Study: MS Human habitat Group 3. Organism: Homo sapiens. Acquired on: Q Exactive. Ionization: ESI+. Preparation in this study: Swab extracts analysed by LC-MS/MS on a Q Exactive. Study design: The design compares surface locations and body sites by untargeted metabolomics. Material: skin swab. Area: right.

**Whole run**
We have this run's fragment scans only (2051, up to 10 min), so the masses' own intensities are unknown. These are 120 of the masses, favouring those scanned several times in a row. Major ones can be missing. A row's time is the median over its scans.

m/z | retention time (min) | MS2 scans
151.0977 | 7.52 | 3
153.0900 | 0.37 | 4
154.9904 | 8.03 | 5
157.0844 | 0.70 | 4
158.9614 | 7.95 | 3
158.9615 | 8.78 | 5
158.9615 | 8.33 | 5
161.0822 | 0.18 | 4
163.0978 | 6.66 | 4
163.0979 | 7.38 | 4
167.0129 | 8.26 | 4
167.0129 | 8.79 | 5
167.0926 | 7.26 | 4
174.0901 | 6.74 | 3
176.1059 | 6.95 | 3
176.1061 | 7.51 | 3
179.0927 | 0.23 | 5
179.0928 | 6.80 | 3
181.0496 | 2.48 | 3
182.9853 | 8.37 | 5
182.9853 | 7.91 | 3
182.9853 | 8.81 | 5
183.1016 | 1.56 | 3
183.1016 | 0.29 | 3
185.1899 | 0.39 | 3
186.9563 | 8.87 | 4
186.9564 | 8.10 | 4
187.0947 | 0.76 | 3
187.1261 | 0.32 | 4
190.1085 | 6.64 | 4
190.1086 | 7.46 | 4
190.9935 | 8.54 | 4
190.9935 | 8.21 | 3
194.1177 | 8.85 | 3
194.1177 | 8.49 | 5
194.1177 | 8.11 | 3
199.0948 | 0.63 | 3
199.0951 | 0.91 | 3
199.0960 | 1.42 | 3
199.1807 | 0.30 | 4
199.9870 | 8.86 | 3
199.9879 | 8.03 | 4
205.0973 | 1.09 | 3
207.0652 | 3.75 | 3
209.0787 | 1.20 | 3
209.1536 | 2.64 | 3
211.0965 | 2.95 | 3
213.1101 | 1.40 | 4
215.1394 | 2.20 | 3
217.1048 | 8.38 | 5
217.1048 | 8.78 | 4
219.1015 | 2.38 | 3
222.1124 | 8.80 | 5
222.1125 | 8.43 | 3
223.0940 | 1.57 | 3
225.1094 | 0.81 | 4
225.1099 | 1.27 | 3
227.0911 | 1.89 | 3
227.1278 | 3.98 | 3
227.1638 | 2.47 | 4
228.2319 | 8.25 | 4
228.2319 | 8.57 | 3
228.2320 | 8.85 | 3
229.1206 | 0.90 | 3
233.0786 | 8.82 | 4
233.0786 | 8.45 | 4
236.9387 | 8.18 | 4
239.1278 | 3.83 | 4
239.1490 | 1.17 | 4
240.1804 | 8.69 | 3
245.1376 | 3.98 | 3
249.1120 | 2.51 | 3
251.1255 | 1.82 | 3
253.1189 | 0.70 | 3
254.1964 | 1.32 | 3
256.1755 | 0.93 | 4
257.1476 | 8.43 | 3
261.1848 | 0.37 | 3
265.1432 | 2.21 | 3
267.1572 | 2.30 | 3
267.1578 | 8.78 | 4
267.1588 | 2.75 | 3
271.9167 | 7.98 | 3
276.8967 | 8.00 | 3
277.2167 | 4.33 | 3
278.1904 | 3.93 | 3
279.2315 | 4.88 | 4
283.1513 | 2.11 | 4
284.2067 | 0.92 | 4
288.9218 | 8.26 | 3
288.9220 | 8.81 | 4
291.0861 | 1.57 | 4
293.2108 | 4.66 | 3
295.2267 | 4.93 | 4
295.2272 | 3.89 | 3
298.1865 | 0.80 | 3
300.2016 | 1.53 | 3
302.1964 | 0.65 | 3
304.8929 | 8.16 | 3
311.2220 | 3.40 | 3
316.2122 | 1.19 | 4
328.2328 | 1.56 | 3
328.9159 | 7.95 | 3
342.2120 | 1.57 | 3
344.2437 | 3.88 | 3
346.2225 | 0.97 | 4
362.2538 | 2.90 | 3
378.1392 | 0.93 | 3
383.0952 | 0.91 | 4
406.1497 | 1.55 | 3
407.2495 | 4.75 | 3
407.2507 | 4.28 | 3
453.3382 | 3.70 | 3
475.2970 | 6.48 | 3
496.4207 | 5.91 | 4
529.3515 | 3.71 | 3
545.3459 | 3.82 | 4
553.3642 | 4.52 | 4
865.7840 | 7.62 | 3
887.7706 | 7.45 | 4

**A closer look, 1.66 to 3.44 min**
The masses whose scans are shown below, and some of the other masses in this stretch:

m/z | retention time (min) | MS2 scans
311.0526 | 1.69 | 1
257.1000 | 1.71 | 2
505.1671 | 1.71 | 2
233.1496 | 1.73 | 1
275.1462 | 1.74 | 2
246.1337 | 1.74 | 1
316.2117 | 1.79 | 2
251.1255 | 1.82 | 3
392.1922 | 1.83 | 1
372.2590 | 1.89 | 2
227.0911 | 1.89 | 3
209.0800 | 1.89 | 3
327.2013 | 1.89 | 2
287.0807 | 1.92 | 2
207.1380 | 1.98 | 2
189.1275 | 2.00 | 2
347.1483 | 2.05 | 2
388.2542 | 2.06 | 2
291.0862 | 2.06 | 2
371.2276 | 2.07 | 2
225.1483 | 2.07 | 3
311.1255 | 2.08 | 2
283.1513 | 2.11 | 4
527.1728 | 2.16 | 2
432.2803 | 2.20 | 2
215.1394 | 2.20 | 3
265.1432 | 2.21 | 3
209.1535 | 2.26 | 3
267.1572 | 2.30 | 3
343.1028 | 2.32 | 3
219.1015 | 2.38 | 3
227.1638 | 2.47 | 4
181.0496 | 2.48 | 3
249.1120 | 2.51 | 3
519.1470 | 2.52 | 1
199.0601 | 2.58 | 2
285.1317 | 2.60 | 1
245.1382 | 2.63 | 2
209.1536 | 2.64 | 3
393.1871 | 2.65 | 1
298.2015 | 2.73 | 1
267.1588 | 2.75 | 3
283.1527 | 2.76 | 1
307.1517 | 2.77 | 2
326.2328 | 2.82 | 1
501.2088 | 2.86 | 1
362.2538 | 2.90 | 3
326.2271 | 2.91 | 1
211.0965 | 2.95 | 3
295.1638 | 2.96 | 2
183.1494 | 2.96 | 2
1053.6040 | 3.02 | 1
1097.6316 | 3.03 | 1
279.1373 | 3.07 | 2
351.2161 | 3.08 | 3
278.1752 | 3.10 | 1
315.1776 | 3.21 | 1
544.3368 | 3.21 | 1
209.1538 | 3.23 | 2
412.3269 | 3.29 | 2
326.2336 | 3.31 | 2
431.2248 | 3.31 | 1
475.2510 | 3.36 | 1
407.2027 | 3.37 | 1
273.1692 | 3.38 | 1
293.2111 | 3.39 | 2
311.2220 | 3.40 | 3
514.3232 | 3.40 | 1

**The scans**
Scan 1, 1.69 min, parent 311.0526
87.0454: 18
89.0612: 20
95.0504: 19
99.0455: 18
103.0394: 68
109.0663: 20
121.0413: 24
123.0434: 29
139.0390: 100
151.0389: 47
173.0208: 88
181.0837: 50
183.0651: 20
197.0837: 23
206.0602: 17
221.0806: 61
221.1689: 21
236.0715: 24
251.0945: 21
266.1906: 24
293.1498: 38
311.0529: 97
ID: Ion formula probably C15H12NaO6+. Another ion of the same compound would help confirm this.

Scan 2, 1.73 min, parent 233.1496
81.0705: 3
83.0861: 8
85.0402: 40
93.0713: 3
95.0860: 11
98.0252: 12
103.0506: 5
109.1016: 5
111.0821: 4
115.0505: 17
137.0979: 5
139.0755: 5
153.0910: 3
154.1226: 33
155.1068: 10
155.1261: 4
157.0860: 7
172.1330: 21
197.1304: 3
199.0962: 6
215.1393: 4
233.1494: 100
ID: Ion C10H21N2O4+, likely [M+H]+ of C10H20N2O4; structure open.
Peaks:
233.1494 C10H21N2O4+ precursor
215.1393 C10H19N2O3+
172.1330 C9H18NO2+
157.0860 C8H13O3+
155.1068 C9H15O2+
154.1226 C9H16NO+
153.0910 C9H13O2+
139.0755 C8H11O2+
115.0505 C4H7N2O2+
109.1016 C8H13+
103.0506 C3H7N2O2+
95.0860 C7H11+
85.0402 C3H5N2O+
83.0861 C6H11+
81.0705 C6H9+

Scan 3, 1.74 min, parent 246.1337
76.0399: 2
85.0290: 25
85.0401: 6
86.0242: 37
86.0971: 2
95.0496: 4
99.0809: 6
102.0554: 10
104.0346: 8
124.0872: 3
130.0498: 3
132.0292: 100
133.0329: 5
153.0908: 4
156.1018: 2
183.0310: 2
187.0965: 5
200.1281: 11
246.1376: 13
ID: Ion C11H20NO5+, likely [M+H]+ of C11H19NO5; structure open. Class: Carboxylic acids and derivatives.
Peaks:
200.1281 C10H18NO3+
187.0965 C9H15O4+
153.0908 C9H13O2+
132.0292 C4H6NO4+
104.0346 C3H6NO3+
102.0554 C4H8NO2+
99.0809 C6H11O+
95.0496 C6H7O+
86.0242 C3H4NO2+
85.0290 C4H5O2+
Structure candidates for C11H19NO5 [M+H]+, most likely first:
CCCCCC(=O)CC(NCC(=O)O)C(=O)O (in silico) (0.12)
something else (0.88)

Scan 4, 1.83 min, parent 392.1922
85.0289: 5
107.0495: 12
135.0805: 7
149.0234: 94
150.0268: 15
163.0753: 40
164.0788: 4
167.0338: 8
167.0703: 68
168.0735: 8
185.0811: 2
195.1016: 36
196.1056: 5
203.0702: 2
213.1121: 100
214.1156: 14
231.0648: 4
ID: Tentatively Dihydrosyringin, COc1cc(CCCO)cc(OC)c1OC1OC(CO)C(O)C(O)C1O or a related isomer (C17H26O9, [M+NH4]+). Class: Organooxygen compounds.
Peaks:
213.1121 C11H17O4+
195.1016 C11H15O3+
167.0703 C9H11O3+
167.0338 C8H7O4+
163.0753 C10H11O2+
149.0234 C8H5O3+
135.0805 C9H11O+
107.0495 C7H7O+
85.0289 C4H5O2+

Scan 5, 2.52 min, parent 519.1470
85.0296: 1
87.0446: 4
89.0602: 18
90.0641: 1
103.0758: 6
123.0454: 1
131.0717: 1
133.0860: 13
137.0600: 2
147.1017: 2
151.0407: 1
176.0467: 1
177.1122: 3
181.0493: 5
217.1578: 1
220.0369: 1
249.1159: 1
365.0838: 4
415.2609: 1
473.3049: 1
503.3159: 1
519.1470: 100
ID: Ion C23H28NaO12+, likely [M+Na]+ of C23H28O12; structure open. Class: Tannins.
Peaks:
519.1470 C23H28NaO12+ precursor
365.0838 C15H18NaO9+
181.0493 C9H9O4+
177.1122 C8H17O4+
147.1017 C7H15O3+
137.0600 C8H9O2+
103.0758 C5H11O2+
89.0602 C4H9O2+
87.0446 C4H7O2+
Structure candidates for C23H28O12 [M+Na]+, most likely first:
COc1cc(CO)ccc1OC1OC(COC(=O)c2cc(OC)c(O)c(OC)c2)C(O)C(O)C1O (0.18)
COc1cc(C(=O)OCC2OC(Oc3ccc(CCO)cc3O)C(O)C(O)C2O)cc(OC)c1O (0.11)
COc1cc(C(=O)OCC2OC(Oc3cc(CCO)ccc3O)C(O)C(O)C2O)cc(OC)c1O (0.04)
COc1cc(C(=O)OCC2OC(OCCc3ccc(O)c(O)c3)C(O)C(O)C2O)cc(OC)c1O (0.04)
something else (0.63)

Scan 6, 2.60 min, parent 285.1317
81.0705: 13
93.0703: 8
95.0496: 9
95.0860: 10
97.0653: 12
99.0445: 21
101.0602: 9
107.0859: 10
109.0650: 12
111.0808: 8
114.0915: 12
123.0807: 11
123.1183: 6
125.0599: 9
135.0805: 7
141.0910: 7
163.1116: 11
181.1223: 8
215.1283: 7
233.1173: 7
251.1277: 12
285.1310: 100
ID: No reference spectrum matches. Formula: undetermined. Low-mass fragments fit 135.0805 C9H11O+, 125.0599 C7H9O2+, 114.0915 C6H12NO+, 111.0808 C7H11O+, 109.0650 C7H9O+, 107.0859 C8H11+, 101.0602 C5H9O2+, 99.0445 C5H7O2+, 97.0653 C6H9O+, 95.0860 C7H11+, 95.0496 C6H7O+, 93.0703 C7H9+, 81.0705 C6H9+.

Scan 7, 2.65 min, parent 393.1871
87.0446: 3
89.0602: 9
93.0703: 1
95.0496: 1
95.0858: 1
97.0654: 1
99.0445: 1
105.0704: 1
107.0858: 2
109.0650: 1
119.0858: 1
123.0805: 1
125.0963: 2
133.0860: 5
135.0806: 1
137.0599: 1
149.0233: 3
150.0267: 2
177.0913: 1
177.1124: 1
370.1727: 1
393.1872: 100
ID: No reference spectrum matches. Formula: undetermined. Low-mass fragments fit 135.0806 C9H11O+, 119.0858 C9H11+, 109.0650 C7H9O+, 107.0858 C8H11+, 105.0704 C8H9+, 99.0445 C5H7O2+, 97.0654 C6H9O+, 95.0858 C7H11+, 95.0496 C6H7O+, 93.0703 C7H9+, 89.0602 C4H9O2+, 87.0446 C4H7O2+.

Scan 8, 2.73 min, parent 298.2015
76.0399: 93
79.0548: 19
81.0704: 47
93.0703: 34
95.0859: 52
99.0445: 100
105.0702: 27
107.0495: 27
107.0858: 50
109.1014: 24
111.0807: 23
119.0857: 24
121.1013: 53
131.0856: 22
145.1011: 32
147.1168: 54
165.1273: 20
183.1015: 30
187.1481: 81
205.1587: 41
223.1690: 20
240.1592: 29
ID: A weak lead: FA 14:2;O amide of glycine, C16H27NO4, [M+H]+.
Peaks:
240.1592 C13H22NO3+
223.1690 C14H23O2+
205.1587 C14H21O+
187.1481 C14H19+
183.1015 C10H15O3+
165.1273 C11H17O+
147.1168 C11H15+
145.1011 C11H13+
131.0856 C10H11+
121.1013 C9H13+
119.0857 C9H11+
111.0807 C7H11O+
109.1014 C8H13+
107.0858 C8H11+
107.0495 C7H7O+
105.0702 C8H9+
99.0445 C5H7O2+
95.0859 C7H11+
93.0703 C7H9+
81.0704 C6H9+
79.0548 C6H7+
76.0399 C2H6NO2+

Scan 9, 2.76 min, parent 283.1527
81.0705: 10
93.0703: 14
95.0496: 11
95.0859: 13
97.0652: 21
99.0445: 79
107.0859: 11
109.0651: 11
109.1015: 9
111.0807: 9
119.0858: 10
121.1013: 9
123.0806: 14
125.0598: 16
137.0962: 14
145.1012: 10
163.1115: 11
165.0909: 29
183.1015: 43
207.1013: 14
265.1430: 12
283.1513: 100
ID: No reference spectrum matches. Formula candidates: C15H23O5+ 0.84. The first would be C15H22O5 as [M+H]+. Under C15H23O5+: peaks explained: 265.1430 C15H21O4+, 207.1013 C12H15O3+, 183.1015 C10H15O3+, 165.0909 C10H13O2+, 163.1115 C11H15O+, 145.1012 C11H13+, 137.0962 C9H13O+, 125.0598 C7H9O2+, 121.1013 C9H13+, 119.0858 C9H11+, 111.0807 C7H11O+, 109.1015 C8H13+, 109.0651 C7H9O+, 107.0859 C8H11+, 99.0445 C5H7O2+, 97.0652 C6H9O+, 95.0859 C7H11+, 95.0496 C6H7O+, 93.0703 C7H9+, 81.0705 C6H9+. Neutral losses: H2O to 265.1430, C6H10O4 to 137.0962, C6H10O5 to 121.1013.

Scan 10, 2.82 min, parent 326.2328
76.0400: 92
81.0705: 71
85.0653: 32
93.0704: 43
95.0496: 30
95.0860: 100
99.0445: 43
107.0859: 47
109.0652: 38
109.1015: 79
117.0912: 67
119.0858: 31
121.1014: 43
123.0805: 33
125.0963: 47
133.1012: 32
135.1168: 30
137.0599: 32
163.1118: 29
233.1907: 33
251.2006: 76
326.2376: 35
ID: Ion formula probably C18H32NO4+. This scan alone may not settle the call.
Peaks:
251.2006 C16H27O2+
233.1907 C16H25O+
163.1118 C11H15O+
137.0599 C8H9O2+
135.1168 C10H15+
121.1014 C9H13+
119.0858 C9H11+
117.0912 C6H13O2+
109.1015 C8H13+
109.0652 C7H9O+
107.0859 C8H11+
99.0445 C5H7O2+
95.0860 C7H11+
95.0496 C6H7O+
93.0704 C7H9+
85.0653 C5H9O+
81.0705 C6H9+
76.0400 C2H6NO2+

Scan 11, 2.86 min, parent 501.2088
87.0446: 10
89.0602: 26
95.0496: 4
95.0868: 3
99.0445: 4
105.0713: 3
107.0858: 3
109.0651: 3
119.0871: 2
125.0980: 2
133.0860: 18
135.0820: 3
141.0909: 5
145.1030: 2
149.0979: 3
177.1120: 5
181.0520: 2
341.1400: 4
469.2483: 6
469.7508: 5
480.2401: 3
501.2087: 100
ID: Tentatively OCC1OC(OC(CCc2ccc(O)cc2)CC(O)CCc2ccc(O)cc2)C(O)C(O)C1O or a related isomer (C25H34O9, [M+Na]+). Another ion of the same compound would help confirm this.
Peaks:
501.2087 C25H34NaO9+ precursor
341.1400 C20H21O5+
177.1120 C8H17O4+
141.0909 C8H13O2+
109.0651 C7H9O+
107.0858 C8H11+
99.0445 C5H7O2+
95.0496 C6H7O+
89.0602 C4H9O2+
87.0446 C4H7O2+

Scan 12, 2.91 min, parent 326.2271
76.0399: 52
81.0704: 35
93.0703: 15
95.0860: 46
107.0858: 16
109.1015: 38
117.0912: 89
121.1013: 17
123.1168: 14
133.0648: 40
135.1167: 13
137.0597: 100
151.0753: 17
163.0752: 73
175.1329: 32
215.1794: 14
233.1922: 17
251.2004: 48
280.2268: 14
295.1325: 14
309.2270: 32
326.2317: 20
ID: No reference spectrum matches. Formula: undetermined. Low-mass fragments fit 135.1167 C10H15+, 123.1168 C9H15+, 121.1013 C9H13+, 117.0912 C6H13O2+, 109.1015 C8H13+, 107.0858 C8H11+, 95.0860 C7H11+, 93.0703 C7H9+, 81.0704 C6H9+, 76.0399 C2H6NO2+.

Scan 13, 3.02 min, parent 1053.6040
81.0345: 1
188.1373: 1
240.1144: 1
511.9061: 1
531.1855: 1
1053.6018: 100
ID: Ion formula probably C46H94NaO24+. Another ion of the same compound would help confirm this.

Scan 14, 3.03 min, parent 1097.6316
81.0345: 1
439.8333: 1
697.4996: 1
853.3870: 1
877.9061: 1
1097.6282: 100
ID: Ion formula probably C48H98NaO25+. Another ion of the same compound would help confirm this.

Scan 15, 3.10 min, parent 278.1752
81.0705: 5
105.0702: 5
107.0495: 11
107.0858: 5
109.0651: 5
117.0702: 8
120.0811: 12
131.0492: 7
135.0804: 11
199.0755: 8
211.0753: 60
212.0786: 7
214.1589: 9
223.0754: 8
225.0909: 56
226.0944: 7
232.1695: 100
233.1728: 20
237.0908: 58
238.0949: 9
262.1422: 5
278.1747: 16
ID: Ion C16H24NO3+, likely [M+H]+ of C16H23NO3; structure open. Some main peaks are unassigned, so the spectrum may be mixed.

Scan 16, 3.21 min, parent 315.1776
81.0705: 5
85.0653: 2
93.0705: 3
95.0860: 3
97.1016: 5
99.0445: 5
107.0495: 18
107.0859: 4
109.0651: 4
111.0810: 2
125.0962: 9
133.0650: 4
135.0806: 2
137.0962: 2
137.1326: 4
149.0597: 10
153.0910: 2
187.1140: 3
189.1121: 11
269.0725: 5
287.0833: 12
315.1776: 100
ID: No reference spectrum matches. Formula: undetermined. Low-mass fragments fit 137.1326 C10H17+, 137.0962 C9H13O+, 135.0806 C9H11O+, 111.0810 C7H11O+, 109.0651 C7H9O+, 107.0859 C8H11+, 107.0495 C7H7O+, 99.0445 C5H7O2+, 97.1016 C7H13+, 95.0860 C7H11+, 93.0705 C7H9+, 85.0653 C5H9O+, 81.0705 C6H9+.

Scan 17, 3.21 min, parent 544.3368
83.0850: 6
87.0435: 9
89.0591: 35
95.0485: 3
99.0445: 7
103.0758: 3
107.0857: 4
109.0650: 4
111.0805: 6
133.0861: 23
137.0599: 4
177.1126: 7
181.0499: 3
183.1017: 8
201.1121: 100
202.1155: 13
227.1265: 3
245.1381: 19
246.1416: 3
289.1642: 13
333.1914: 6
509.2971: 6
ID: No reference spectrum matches. Formula: undetermined. Low-mass fragments fit 111.0805 C7H11O+, 99.0445 C5H7O2+, 83.0850 C6H11+.

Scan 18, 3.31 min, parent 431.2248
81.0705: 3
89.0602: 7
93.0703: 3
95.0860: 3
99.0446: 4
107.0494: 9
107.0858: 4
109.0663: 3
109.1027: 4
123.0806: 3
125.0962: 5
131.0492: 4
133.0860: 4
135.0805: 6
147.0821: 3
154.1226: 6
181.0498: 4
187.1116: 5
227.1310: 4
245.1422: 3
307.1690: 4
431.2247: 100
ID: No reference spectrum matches. Formula: undetermined. Low-mass fragments fit 107.0858 C8H11+, 107.0494 C7H7O+, 99.0446 C5H7O2+, 95.0860 C7H11+, 93.0703 C7H9+, 89.0602 C4H9O2+, 81.0705 C6H9+.

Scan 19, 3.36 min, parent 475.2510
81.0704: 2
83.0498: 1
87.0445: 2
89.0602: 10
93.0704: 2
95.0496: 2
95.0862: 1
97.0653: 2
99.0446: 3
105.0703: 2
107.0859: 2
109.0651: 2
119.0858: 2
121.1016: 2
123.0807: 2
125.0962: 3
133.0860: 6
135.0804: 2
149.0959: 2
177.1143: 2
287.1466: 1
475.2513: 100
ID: Ion formula probably C21H40NaO10+. Another ion of the same compound would help confirm this.
Peaks:
475.2513 C21H40NaO10+ precursor
287.1466 C12H24NaO6+
149.0959 C10H13O+
135.0804 C9H11O+
121.1016 C9H13+
119.0858 C9H11+
109.0651 C7H9O+
107.0859 C8H11+
105.0703 C8H9+
99.0446 C5H7O2+
97.0653 C6H9O+
95.0862 C7H11+
95.0496 C6H7O+
93.0704 C7H9+
89.0602 C4H9O2+
87.0445 C4H7O2+
83.0498 C5H7O+
81.0704 C6H9+

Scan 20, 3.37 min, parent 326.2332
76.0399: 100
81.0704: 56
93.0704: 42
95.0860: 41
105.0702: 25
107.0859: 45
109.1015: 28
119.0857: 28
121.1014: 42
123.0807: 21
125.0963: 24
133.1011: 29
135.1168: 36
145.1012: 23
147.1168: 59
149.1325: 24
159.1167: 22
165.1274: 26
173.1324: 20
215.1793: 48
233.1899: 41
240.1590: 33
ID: A weak lead: FA 16:2;O amide of glycine, C18H31NO4, [M+H]+.
Peaks:
240.1590 C13H22NO3+
233.1899 C16H25O+
215.1793 C16H23+
173.1324 C13H17+
165.1274 C11H17O+
159.1167 C12H15+
149.1325 C11H17+
147.1168 C11H15+
145.1012 C11H13+
135.1168 C10H15+
121.1014 C9H13+
119.0857 C9H11+
109.1015 C8H13+
107.0859 C8H11+
105.0702 C8H9+
95.0860 C7H11+
93.0704 C7H9+
81.0704 C6H9+
76.0399 C2H6NO2+

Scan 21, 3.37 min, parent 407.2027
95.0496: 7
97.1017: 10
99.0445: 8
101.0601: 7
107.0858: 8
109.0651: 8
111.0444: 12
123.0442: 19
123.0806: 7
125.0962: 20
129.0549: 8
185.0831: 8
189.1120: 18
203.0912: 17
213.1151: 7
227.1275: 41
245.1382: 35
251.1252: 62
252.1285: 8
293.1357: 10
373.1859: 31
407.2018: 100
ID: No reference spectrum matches. Formula candidates: C17H31N2O9+ 0.76. The first would be C17H30N2O9 as [M+H]+. Under C17H31N2O9+: assigned ions: 293.1357 C11H21N2O7+, 251.1252 C9H19N2O6+, 245.1382 C12H21O5+, 227.1275 C12H19O4+, 203.0912 C9H15O5+, 189.1120 C9H17O4+, 129.0549 C6H9O3+, 123.0442 C7H7O2+, 111.0444 C6H7O2+, 109.0651 C7H9O+, 107.0858 C8H11+, 101.0601 C5H9O2+, 99.0445 C5H7O2+, 97.1017 C7H13+, 95.0496 C6H7O+.

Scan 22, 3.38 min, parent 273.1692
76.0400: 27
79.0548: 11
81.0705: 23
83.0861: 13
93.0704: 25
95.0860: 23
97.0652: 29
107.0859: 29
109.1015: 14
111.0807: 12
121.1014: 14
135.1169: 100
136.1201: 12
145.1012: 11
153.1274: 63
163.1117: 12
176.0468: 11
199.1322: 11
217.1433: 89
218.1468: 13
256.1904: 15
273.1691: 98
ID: Ion C14H25O5+, likely [M+H]+ of C14H24O5; structure open. This scan alone may not settle the call.
Peaks:
273.1691 C14H25O5+ precursor
217.1433 C11H21O4+
163.1117 C11H15O+
153.1274 C10H17O+
145.1012 C11H13+
135.1169 C10H15+
121.1014 C9H13+
111.0807 C7H11O+
109.1015 C8H13+
107.0859 C8H11+
97.0652 C6H9O+
95.0860 C7H11+
93.0704 C7H9+
83.0861 C6H11+
81.0705 C6H9+
79.0548 C6H7+

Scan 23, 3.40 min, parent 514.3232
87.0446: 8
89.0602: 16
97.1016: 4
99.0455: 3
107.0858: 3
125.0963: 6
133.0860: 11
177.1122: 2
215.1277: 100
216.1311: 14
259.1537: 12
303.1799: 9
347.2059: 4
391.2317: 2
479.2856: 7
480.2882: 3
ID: Ion C23H48NO11+, likely [M+NH4]+ of C23H44O11; structure open.
Peaks:
479.2856 C23H43O10+
259.1537 C13H23O5+
215.1277 C11H19O4+
89.0602 C4H9O2+
87.0446 C4H7O2+

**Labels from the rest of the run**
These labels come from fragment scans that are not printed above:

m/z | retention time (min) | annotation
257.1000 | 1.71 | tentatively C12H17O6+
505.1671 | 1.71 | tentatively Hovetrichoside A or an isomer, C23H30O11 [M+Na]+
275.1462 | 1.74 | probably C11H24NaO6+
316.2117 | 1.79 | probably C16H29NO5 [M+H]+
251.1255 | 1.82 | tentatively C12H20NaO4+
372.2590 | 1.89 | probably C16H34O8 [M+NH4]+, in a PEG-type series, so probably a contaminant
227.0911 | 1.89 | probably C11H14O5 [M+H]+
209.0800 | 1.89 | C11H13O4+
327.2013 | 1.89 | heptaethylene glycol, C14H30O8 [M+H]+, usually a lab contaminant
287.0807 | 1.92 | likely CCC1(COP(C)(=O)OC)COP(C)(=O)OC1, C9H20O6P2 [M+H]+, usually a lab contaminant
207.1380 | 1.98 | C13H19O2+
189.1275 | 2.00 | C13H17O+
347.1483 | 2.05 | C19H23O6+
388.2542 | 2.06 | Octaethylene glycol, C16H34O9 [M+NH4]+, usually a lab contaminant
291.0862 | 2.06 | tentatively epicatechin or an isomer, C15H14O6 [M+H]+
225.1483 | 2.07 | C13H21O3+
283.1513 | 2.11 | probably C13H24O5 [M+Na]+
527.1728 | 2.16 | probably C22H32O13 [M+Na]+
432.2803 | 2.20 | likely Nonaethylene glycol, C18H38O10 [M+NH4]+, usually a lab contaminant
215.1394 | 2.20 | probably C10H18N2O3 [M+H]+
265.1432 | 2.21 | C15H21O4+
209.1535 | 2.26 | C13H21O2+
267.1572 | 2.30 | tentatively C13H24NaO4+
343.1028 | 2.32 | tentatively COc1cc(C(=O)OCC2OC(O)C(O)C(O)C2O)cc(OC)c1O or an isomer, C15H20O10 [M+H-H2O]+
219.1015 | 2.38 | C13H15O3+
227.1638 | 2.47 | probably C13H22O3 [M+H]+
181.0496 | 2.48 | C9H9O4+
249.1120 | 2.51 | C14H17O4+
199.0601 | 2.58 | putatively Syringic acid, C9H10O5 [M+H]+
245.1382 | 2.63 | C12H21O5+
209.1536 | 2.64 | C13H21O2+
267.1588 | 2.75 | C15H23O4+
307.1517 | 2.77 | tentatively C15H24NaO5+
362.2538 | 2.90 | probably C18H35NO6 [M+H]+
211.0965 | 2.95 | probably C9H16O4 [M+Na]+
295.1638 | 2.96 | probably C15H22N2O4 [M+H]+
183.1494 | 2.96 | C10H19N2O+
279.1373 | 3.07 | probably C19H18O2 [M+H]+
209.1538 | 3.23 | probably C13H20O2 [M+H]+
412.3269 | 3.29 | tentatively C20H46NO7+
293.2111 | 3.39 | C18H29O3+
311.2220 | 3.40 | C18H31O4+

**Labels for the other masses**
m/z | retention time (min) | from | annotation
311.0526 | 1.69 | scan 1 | tentatively C15H12NaO6+
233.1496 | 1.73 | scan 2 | probably C10H20N2O4 [M+H]+
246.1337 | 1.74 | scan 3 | probably C11H19NO5 [M+H]+
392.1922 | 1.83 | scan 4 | tentatively Dihydrosyringin or an isomer, C17H26O9 [M+NH4]+
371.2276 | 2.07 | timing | probably [M+H]+ of the molecule that gives 388.2542 (Octaethylene glycol), usually a lab contaminant
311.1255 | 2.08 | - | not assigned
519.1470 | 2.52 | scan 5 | probably C23H28O12 [M+Na]+
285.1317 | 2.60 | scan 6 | not assigned
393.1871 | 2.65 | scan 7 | not assigned
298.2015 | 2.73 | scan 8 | tentatively FA 14:2;O amide of glycine, C16H27NO4 [M+H]+
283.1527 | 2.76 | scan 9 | not assigned
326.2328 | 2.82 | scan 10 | tentatively C18H32NO4+
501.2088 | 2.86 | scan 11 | tentatively OCC1OC(OC(CCc2ccc(O)cc2)CC(O)CCc2ccc(O)cc2)C(O)C(O)C1O or an isomer, C25H34O9 [M+Na]+
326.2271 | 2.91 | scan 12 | not assigned
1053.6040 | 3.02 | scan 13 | tentatively C46H94NaO24+
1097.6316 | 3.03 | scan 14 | tentatively C48H98NaO25+
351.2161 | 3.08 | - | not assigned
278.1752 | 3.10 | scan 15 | probably C16H23NO3 [M+H]+ (the spectrum may be mixed)
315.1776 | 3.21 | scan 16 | not assigned
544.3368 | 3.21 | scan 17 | not assigned
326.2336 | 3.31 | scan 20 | tentatively FA 16:2;O amide of glycine, C18H31NO4 [M+H]+
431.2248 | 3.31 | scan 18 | not assigned
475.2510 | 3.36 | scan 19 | tentatively C21H40NaO10+
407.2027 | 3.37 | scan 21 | not assigned
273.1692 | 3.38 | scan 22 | probably C14H24O5 [M+H]+
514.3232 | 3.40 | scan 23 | probably C23H44O11 [M+NH4]+

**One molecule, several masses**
- At 2.06 min, 2 masses probably come from one molecule, Octaethylene glycol (C16H34O9), usually a lab contaminant: 388.2542 [M+NH4]+ and 371.2276 [M+H]+.